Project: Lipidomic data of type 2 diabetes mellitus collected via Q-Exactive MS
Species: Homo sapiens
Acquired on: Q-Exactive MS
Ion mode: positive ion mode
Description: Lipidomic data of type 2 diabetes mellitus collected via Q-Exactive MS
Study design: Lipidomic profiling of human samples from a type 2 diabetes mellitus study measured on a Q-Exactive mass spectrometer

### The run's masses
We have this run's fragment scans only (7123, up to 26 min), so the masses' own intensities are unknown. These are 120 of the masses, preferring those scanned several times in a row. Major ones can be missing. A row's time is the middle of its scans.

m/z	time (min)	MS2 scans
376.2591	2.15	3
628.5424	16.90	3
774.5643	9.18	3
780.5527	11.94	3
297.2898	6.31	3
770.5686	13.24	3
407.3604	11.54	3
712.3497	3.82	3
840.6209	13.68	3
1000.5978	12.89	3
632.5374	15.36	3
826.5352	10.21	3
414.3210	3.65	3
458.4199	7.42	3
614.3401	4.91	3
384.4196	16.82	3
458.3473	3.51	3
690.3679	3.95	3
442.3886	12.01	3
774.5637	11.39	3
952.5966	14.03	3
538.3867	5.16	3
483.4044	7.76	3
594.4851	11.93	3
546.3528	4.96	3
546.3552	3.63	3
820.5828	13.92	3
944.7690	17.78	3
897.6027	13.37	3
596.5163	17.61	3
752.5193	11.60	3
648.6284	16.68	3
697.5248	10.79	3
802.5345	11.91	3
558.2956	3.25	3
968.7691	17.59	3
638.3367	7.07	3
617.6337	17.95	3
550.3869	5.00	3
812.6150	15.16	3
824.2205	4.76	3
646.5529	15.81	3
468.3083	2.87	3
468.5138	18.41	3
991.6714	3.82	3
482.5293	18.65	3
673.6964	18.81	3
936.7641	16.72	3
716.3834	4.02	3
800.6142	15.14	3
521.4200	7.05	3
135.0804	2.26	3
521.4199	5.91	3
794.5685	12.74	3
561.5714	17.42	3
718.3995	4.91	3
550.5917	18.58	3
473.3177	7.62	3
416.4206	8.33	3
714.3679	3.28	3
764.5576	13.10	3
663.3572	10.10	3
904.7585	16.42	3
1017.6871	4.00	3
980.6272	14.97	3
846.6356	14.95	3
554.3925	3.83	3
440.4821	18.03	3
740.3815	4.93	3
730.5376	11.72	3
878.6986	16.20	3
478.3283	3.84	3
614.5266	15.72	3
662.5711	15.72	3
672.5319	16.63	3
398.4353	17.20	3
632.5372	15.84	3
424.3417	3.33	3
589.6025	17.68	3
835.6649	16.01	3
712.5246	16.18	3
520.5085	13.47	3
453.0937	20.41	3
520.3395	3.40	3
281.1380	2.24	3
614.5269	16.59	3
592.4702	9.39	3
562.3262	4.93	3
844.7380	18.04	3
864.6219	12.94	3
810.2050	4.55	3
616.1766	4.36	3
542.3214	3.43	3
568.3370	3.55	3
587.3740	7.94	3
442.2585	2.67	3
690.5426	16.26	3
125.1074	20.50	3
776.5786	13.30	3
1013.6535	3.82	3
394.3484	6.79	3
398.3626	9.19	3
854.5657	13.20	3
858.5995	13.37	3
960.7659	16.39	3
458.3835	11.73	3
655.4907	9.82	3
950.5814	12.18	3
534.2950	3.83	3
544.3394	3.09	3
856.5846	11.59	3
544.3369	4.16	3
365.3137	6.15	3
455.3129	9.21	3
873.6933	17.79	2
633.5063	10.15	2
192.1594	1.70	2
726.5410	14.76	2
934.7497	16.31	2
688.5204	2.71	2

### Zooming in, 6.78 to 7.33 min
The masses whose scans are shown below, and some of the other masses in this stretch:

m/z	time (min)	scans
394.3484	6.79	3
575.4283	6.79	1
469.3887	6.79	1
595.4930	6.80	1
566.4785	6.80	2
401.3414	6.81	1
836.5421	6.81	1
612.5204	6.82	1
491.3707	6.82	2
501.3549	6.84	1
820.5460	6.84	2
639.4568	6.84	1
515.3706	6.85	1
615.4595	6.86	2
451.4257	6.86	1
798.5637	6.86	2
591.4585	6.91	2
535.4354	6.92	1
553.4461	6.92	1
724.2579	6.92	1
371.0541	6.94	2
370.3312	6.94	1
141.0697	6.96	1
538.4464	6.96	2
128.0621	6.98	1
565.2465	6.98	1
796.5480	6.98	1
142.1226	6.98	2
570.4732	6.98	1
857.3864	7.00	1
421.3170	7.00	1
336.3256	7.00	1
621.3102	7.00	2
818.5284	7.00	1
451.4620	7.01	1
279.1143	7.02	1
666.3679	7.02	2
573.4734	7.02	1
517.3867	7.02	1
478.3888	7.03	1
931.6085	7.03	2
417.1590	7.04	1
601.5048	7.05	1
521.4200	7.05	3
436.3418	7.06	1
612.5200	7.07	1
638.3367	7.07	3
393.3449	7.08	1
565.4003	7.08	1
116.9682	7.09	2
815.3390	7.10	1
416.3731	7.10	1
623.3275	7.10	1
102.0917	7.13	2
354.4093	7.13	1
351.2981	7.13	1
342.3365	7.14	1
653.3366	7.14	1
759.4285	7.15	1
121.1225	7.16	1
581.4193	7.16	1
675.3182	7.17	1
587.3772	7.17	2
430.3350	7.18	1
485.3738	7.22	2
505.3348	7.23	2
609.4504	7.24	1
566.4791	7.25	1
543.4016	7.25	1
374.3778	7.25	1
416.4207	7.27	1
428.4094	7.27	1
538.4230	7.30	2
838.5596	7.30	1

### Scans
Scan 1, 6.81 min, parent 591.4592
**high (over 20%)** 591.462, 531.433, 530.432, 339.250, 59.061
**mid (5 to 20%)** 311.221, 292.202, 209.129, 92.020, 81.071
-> Ion formula probably C34H64NaO6+.

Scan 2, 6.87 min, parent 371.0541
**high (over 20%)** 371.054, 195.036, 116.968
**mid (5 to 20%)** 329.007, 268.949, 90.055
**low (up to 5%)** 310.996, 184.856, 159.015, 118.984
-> Reads as metal adduct ion. Confidence 0.78.

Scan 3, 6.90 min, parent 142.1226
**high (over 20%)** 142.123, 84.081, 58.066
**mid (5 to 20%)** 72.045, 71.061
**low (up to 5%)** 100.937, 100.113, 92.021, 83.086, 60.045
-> Likely formula C8H15NO ([M+H]+, ion C8H16NO+). Confidence 0.72.
Peak assignments:
  58.066 C3H8N+ (loss of C5H8O)
  72.045 C3H6NO+ (loss of C5H10)
  84.081 C5H10N+ (loss of C3H6O)
  142.123 C8H16NO+ (precursor)

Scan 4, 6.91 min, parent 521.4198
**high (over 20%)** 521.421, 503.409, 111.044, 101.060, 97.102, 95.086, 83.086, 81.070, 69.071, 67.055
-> Small ions: 111.044 C6H7O2+, 101.060 C5H9O2+, 97.102 C7H13+, 95.086 C7H11+, 83.086 C6H11+, 81.070 C6H9+, 69.071 C5H9+, 67.055 C5H7+. Formula: undetermined. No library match. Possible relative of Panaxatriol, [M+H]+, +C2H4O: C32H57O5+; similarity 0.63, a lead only.

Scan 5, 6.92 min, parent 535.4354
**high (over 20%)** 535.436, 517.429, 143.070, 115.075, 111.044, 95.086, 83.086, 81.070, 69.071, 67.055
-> Candidate ion formulas, none certain: C33H59O5+ 0.83. Top candidate: [M+H]+ of C33H58O5. Under C33H59O5+: peaks explained: 143.070 C7H11O3+, 115.075 C6H11O2+, 111.044 C6H7O2+, 95.086 C7H11+, 83.086 C6H11+, 81.070 C6H9+, 69.071 C5H9+, 67.055 C5H7+. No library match.

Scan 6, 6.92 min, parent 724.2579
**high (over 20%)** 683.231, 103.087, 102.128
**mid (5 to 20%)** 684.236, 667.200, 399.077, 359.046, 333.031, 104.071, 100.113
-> Small ions: 104.071 C4H10NO2+, 103.087 C4H11N2O+, 102.128 C6H16N+, 100.113 C6H14N+. Formula: undetermined. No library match.

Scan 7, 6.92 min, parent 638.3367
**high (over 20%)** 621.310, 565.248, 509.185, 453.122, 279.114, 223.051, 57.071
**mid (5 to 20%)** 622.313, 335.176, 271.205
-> Ion formula C33H54NO7P2+; adduct and structure open.

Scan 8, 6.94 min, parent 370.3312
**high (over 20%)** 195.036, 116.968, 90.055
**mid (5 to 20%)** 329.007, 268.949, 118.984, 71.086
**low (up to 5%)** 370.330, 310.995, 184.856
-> Ion formula probably C22H44NO3+. Much of the strong signal is not assigned to this ion.

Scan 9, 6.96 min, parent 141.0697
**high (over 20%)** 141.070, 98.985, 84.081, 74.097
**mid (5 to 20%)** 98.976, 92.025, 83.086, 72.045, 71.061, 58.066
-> Formula: undetermined. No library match.

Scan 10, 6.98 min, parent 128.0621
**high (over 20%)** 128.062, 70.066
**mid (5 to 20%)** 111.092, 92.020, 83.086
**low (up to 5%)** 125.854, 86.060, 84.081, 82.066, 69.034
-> Formula: undetermined. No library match.

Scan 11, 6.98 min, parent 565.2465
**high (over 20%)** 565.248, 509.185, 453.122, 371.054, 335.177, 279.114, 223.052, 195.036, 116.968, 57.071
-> Losses from the precursor: C4H8 to 509.185. Formula: undetermined. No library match.

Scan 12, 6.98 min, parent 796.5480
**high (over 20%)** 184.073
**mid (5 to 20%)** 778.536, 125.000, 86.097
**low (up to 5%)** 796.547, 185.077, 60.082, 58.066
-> Likely formula C44H78NO9P ([M+H]+, ion C44H79NO9P+). Confidence 0.80.
Peak assignments:
  86.097 C5H12N+
  125.000 C2H6O4P+
  184.073 C5H15NO4P+
  796.547 C44H79NO9P+ (precursor)

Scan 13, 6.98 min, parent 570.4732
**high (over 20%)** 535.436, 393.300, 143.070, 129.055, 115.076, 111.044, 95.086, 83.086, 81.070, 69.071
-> Candidate ion formulas, none certain: C33H64NO6+ 0.59. Under C33H64NO6+: fragment formulas: 535.436 C33H59O5+, 143.070 C7H11O3+, 129.055 C6H9O3+, 115.076 C6H11O2+, 111.044 C6H7O2+, 95.086 C7H11+, 83.086 C6H11+, 81.070 C6H9+, 69.071 C5H9+. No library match.

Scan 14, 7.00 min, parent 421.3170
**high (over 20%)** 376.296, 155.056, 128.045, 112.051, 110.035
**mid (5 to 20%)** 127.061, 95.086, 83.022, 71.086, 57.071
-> Ion formula probably C23H41N4O3+. Confidence 0.61.
Peak assignments:
  57.071 C4H9+
  71.086 C5H11+
  95.086 C7H11+
  110.035 C4H4N3O+
  112.051 C4H6N3O+
  127.061 C4H7N4O+
  128.045 C4H6N3O2+
  155.056 C5H7N4O2+
  376.296 C22H38N3O2+ (loss of CH3NO)

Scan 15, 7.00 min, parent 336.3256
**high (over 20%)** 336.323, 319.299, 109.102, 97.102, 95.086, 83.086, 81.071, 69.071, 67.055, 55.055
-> Small ions: 109.102 C8H13+, 97.102 C7H13+, 95.086 C7H11+, 83.086 C6H11+, 81.071 C6H9+, 67.055 C5H7+. Formula: undetermined. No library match.

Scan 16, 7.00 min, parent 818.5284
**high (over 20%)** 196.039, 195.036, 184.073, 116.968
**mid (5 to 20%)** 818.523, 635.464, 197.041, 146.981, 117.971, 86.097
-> Probably PC 36:5;O, C44H78NO9P, as [M+Na]+. This ion alone may not settle the call. Confidence 0.72.
Peak assignments:
  86.097 C5H12N+
  146.981 C2H5NaO4P+
  635.464 C32H69NaO8P+

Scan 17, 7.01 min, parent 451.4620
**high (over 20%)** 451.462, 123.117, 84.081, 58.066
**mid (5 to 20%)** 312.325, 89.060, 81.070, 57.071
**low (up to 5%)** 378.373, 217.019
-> Likely formula C29H58N2O ([M+H]+, ion C29H59N2O+). Confidence 0.85.
Peak assignments:
  57.071 C4H9+
  58.066 C3H8N+
  81.070 C6H9+
  84.081 C5H10N+
  123.117 C9H15+
  451.462 C29H59N2O+ (precursor)
Ranked candidates for C29H58N2O [M+H]+:
  CCCCCCCCCCCCCCCCCCCC(=O)NC1CC(C)(C)NC(C)(C)C1 (in silico), p=0.19
  something else, p=0.81

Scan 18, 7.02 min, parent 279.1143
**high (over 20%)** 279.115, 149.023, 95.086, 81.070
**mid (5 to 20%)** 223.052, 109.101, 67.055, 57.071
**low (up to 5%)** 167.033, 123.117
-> Losses from the precursor: C4H8 to 223.052. Small ions: 109.101 C8H13+, 95.086 C7H11+, 81.070 C6H9+, 67.055 C5H7+. Candidate ion formulas, none certain: C15H20O3P+ 0.10. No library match.

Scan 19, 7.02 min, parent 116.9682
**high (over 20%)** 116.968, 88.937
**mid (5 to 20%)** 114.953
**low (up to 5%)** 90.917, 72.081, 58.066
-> Reads as inorganic or metal-containing ion. Confidence 0.80.

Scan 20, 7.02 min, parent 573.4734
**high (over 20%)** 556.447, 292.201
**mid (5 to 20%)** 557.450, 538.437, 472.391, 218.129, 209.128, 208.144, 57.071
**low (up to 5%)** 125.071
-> Likely formula C34H57N3O3 ([M+NH4]+, ion C34H61N4O3+). Confidence 0.82.
Peak assignments:
  57.071 C4H9+
  125.071 C6H9N2O+
  208.144 C11H18N3O+
  209.128 C11H17N2O2+
  218.129 C12H16N3O+
  472.391 C29H50N3O2+
  538.437 C34H56N3O2+ (loss of H2O + NH3)
  556.447 C34H58N3O3+ (loss of NH3)
Ranked candidates for C34H57N3O3 [M+NH4]+:
  CCCCCCCCC=CCCCCCCCC(=O)Nc1cc(NC(=O)C(C)(C)C)cc(NC(=O)C(C)(C)C)c1 (in silico), p=0.17
  something else, p=0.83

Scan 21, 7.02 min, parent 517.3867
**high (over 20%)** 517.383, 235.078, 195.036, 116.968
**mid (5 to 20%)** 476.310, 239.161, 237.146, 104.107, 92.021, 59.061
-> Small ions: 104.107 C5H14NO+. Formula: undetermined. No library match.

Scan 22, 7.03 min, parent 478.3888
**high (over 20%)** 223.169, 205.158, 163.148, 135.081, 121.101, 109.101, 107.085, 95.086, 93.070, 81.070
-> Ion formula probably C29H52NO4+. Confidence 0.52.
Peak assignments:
  81.070 C6H9+
  93.070 C7H9+
  95.086 C7H11+
  107.085 C8H11+
  109.101 C8H13+
  121.101 C9H13+
  135.081 C9H11O+
  163.148 C12H19+
  223.169 C14H23O2+

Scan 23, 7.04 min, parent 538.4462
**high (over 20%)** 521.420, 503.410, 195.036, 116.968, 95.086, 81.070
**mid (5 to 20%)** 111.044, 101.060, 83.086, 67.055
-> Ion formula probably C32H60NO5+. A better scan would help confirm this. Confidence 0.71.
Peak assignments:
  67.055 C5H7+
  81.070 C6H9+
  83.086 C6H11+
  95.086 C7H11+
  101.060 C5H9O2+
  111.044 C6H7O2+
  503.410 C32H55O4+ (loss of H2O + NH3)
  521.420 C32H57O5+ (loss of NH3)

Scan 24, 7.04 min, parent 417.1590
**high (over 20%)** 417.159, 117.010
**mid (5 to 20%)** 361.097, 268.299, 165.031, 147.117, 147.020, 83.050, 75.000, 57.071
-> [M+H]+ of C19H30O6P2; a weak lead is CC(C)(C)c1ccc(OP2OCC3(COP(O)OC3)CO2)c(C(C)(C)C)c1 or something close to it. Confidence 0.51.
Peak assignments:
  57.071 C4H9+
  83.050 C5H7O+
  147.020 C5H8O3P+
  147.117 C11H15+
  361.097 C15H23O6P2+ (loss of C4H8)
  417.159 C19H31O6P2+ (precursor)
Ranked candidates for C19H30O6P2 [M+H]+:
  CC(C)(C)c1ccc(OP2OCC3(COP(O)OC3)CO2)c(C(C)(C)C)c1, p=0.42
  CCCCOP1OCC2(CO1)COP(Oc1ccc(C(C)(C)C)cc1)OC2 (in silico), p=0.03
  something else, p=0.55

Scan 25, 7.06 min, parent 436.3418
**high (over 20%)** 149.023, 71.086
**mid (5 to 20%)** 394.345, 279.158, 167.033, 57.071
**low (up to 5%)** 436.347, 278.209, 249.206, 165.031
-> Likely formula C26H42O4 ([M+NH4]+, ion C26H46NO4+). Confidence 0.89.
Peak assignments:
  57.071 C4H9+
  71.086 C5H11+
  149.023 C8H5O3+
  167.033 C8H7O4+
  436.347 C26H46NO4+ (precursor)
Ranked candidates for C26H42O4 [M+NH4]+:
  Dinonyl phthalate, CCCCCCCCCOC(=O)c1ccccc1C(=O)OCCCCCCCCC, p=0.11
  Octyl decyl phthalate, CCCCCCCCCCOC(=O)c1ccccc1C(=O)OCCCCCCCC, p=0.05
  1-O-heptyl 2-O-undecyl benzene-1,2-dicarboxylate, CCCCCCCCCCCOC(=O)c1ccccc1C(=O)OCCCCCCC, p=0.04
  bis(2-ethylheptyl) benzene-1,2-dicarboxylate, CCCCCC(CC)COC(=O)c1ccccc1C(=O)OCC(CC)CCCCC, p=0.03
  something else, p=0.77

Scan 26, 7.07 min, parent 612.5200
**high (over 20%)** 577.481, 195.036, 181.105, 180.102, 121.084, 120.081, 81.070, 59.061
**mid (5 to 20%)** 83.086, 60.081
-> Ion formula probably C36H70NO6+. A better scan would help confirm this. Confidence 0.73.
Peak assignments:
  81.070 C6H9+
  83.086 C6H11+
  180.102 C10H14NO2+

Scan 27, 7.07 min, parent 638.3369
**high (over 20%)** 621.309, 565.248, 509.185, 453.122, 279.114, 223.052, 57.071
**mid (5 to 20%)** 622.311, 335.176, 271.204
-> Ion formula C33H54NO7P2+; adduct and structure open.

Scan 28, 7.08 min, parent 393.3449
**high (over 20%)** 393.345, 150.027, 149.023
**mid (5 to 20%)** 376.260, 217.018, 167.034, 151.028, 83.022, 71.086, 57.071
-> Small ions: 149.023 C8H5O3+, 71.086 C5H11+. Commonly read as 149.023 (phthalate), though other structures fit. Formula: undetermined. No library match.

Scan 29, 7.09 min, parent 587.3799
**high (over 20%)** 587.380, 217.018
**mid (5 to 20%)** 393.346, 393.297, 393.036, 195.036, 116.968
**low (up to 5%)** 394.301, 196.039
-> Ion formula C35H52N2NaO4+; adduct and structure open. This ion alone may not settle the call.

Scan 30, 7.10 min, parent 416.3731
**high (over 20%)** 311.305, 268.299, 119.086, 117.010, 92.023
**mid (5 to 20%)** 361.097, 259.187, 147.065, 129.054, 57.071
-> Ion formula probably C24H50NO4+. A better scan would help confirm this.

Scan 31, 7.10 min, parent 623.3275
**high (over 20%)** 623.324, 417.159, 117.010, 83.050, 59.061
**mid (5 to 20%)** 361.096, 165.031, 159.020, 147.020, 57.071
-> Small ions: 83.050 C5H7O+. Formula: undetermined. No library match.

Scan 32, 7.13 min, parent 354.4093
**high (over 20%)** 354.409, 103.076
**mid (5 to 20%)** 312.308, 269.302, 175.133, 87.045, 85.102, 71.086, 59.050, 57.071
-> Small ions: 103.076 C5H11O2+, 87.045 C4H7O2+, 85.102 C6H13+, 71.086 C5H11+. Formula: undetermined. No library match.

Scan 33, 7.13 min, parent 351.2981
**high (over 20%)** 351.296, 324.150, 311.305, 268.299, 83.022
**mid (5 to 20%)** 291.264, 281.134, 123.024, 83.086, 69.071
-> Small ions: 83.086 C6H11+, 69.071 C5H9+. Formula: undetermined. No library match.

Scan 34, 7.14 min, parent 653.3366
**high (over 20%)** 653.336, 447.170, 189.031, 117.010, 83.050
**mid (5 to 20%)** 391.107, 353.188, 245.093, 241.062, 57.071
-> Small ions: 83.050 C5H7O+. Formula: undetermined. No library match.

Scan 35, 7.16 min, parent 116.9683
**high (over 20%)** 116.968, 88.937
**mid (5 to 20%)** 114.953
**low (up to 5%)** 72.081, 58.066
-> Reads as inorganic or metal-containing ion. Confidence 0.80.

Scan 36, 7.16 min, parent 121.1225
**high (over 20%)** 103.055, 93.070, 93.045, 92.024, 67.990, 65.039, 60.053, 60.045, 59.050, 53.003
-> Formula: undetermined. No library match.

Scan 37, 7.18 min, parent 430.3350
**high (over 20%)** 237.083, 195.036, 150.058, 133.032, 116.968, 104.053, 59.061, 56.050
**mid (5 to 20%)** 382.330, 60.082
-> Likely formula C24H47NO3S ([M+H]+, ion C24H48NO3S+). Confidence 0.99.
Peak assignments:
  56.050 C3H6N+
  60.082 C3H10N+
  104.053 C4H10NS+
  133.032 C5H9O2S+
  150.058 C5H12NO2S+
Ranked candidates for C24H47NO3S [M+H]+:
  Met-C19:0, CCCCCCCCCCCCCCCCCCC(=O)NC(CCSC)C(=O)O (in silico), p=0.12
  something else, p=0.88

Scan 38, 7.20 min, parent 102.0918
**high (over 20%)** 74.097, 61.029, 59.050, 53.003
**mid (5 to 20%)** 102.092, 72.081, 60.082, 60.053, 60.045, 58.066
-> Ion formula probably C5H12NO+. Confidence 0.90.
Peak assignments:
  58.066 C3H8N+ (loss of C2H4O)
  59.050 C3H7O+ (loss of C2H5N)
  60.045 C2H6NO+ (loss of C3H6)
  60.082 C3H10N+ (loss of C2H2O)
  72.081 C4H10N+ (loss of CH2O)
  74.097 C4H12N+ (loss of CO)
  102.092 C5H12NO+ (precursor)

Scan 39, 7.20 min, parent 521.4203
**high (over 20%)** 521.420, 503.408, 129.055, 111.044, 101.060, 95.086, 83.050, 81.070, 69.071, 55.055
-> Ion formula probably C32H57O5+. This ion alone may not settle the call. Confidence 0.63.
Peak assignments:
  55.055 C4H7+
  69.071 C5H9+
  81.070 C6H9+
  83.050 C5H7O+
  95.086 C7H11+
  101.060 C5H9O2+
  111.044 C6H7O2+
  129.055 C6H9O3+
  521.420 C32H57O5+ (precursor)

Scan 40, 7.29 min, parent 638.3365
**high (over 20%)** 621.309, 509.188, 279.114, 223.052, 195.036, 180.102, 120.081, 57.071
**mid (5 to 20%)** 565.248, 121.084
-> Ion formula probably C33H54NO7P2+. A better scan would help confirm this. Confidence 0.88.
Peak assignments:
  57.071 C4H9+
  180.102 C10H14NO2+
  223.052 C11H12O3P+
  279.114 C15H20O3P+
  565.248 C29H43O7P2+ (loss of C4H11N)

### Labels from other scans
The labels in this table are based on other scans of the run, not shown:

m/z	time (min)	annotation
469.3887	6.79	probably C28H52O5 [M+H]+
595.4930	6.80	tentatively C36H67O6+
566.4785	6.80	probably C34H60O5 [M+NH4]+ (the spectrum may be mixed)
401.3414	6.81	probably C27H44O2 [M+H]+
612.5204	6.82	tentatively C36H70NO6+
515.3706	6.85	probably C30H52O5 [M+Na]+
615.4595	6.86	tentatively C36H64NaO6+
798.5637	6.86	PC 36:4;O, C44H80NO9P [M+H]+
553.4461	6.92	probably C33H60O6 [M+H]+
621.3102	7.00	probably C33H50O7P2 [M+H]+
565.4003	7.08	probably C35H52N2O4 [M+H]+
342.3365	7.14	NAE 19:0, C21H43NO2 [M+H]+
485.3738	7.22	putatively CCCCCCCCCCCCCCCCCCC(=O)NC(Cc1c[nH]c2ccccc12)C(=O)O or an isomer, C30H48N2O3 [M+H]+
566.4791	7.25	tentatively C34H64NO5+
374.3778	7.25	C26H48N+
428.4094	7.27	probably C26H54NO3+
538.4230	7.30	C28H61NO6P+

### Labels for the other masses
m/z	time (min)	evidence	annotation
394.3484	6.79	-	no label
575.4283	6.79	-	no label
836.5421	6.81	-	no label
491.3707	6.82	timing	probably [M+Na]+ of the molecule that gives 469.3887 (C28H52O5)
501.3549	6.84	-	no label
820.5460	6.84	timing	probably [M+Na]+ of the molecule that gives 798.5637 (PC 36:4;O)
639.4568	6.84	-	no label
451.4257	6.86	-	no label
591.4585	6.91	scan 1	tentatively C34H64NaO6+
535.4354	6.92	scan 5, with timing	probably [M+H-H2O]+ of the molecule that gives 553.4461 (C33H60O6)
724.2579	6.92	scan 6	no label
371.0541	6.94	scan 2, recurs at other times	probably a metal adduct ion (perhaps background, or a peak's tail)
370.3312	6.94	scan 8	tentatively C22H44NO3+ (the spectrum may be mixed)
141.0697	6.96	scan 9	no label
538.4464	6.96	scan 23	tentatively C32H60NO5+
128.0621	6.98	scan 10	no label
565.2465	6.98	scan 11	no label
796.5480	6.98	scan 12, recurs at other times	probably C44H78NO9P [M+H]+ (perhaps background, or a peak's tail)
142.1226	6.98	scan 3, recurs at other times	probably C8H15NO [M+H]+ (perhaps background, or a peak's tail)
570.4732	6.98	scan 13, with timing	probably [M+NH4]+ of the molecule that gives 553.4461 (C33H60O6)
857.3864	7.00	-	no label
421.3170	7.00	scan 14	tentatively C23H41N4O3+
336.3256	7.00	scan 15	no label
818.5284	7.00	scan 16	likely PC 36:5;O, C44H78NO9P [M+Na]+
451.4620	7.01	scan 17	probably C29H58N2O [M+H]+
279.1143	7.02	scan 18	no label
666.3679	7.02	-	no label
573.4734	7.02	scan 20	probably C34H57N3O3 [M+NH4]+
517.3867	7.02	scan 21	no label
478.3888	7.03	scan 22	tentatively C29H52NO4+
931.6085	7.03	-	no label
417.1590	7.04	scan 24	tentatively CC(C)(C)c1ccc(OP2OCC3(COP(O)OC3)CO2)c(C(C)(C)C)c1 or an isomer, C19H30O6P2 [M+H]+, usually a lab contaminant
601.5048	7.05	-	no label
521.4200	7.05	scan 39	tentatively C32H57O5+
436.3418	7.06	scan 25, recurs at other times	probably C26H42O4 [M+NH4]+ (perhaps background, or a peak's tail)
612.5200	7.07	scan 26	tentatively C36H70NO6+
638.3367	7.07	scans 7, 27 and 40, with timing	probably [M+NH4]+ of the molecule that gives 621.3102 (C33H50O7P2)
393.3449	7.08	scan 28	no label
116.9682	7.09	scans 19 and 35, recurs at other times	probably an inorganic or metal-containing ion (perhaps background, or a peak's tail)
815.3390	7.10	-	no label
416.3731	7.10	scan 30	tentatively C24H50NO4+
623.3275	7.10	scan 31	no label
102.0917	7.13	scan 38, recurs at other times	tentatively C5H12NO+ (perhaps background, or a peak's tail)
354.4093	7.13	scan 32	no label
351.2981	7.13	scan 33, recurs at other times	no label (perhaps background, or a peak's tail)
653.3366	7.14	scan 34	no label
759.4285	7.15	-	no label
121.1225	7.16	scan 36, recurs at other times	no label (perhaps background, or a peak's tail)
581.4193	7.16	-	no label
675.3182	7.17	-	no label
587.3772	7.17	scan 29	probably C35H52N2NaO4+
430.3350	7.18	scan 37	probably C24H47NO3S [M+H]+
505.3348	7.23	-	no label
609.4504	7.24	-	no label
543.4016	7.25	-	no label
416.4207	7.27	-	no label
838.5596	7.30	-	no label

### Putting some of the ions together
- At 6.79 min, 2 masses probably come from one molecule, C28H52O5: 469.3887 [M+H]+ and 491.3707 [M+Na]+.
- At 6.86 min, 2 masses probably come from one molecule, PC 36:4;O (C44H80NO9P): 798.5637 [M+H]+ and 820.5460 [M+Na]+.
- At 6.92 min, 3 masses probably come from one molecule, C33H60O6: 553.4461 [M+H]+, 570.4732 [M+NH4]+ and 535.4354 [M+H-H2O]+.
- At 7.00 min, 2 masses probably come from one molecule, C33H50O7P2: 621.3102 [M+H]+ and 638.3367 [M+NH4]+.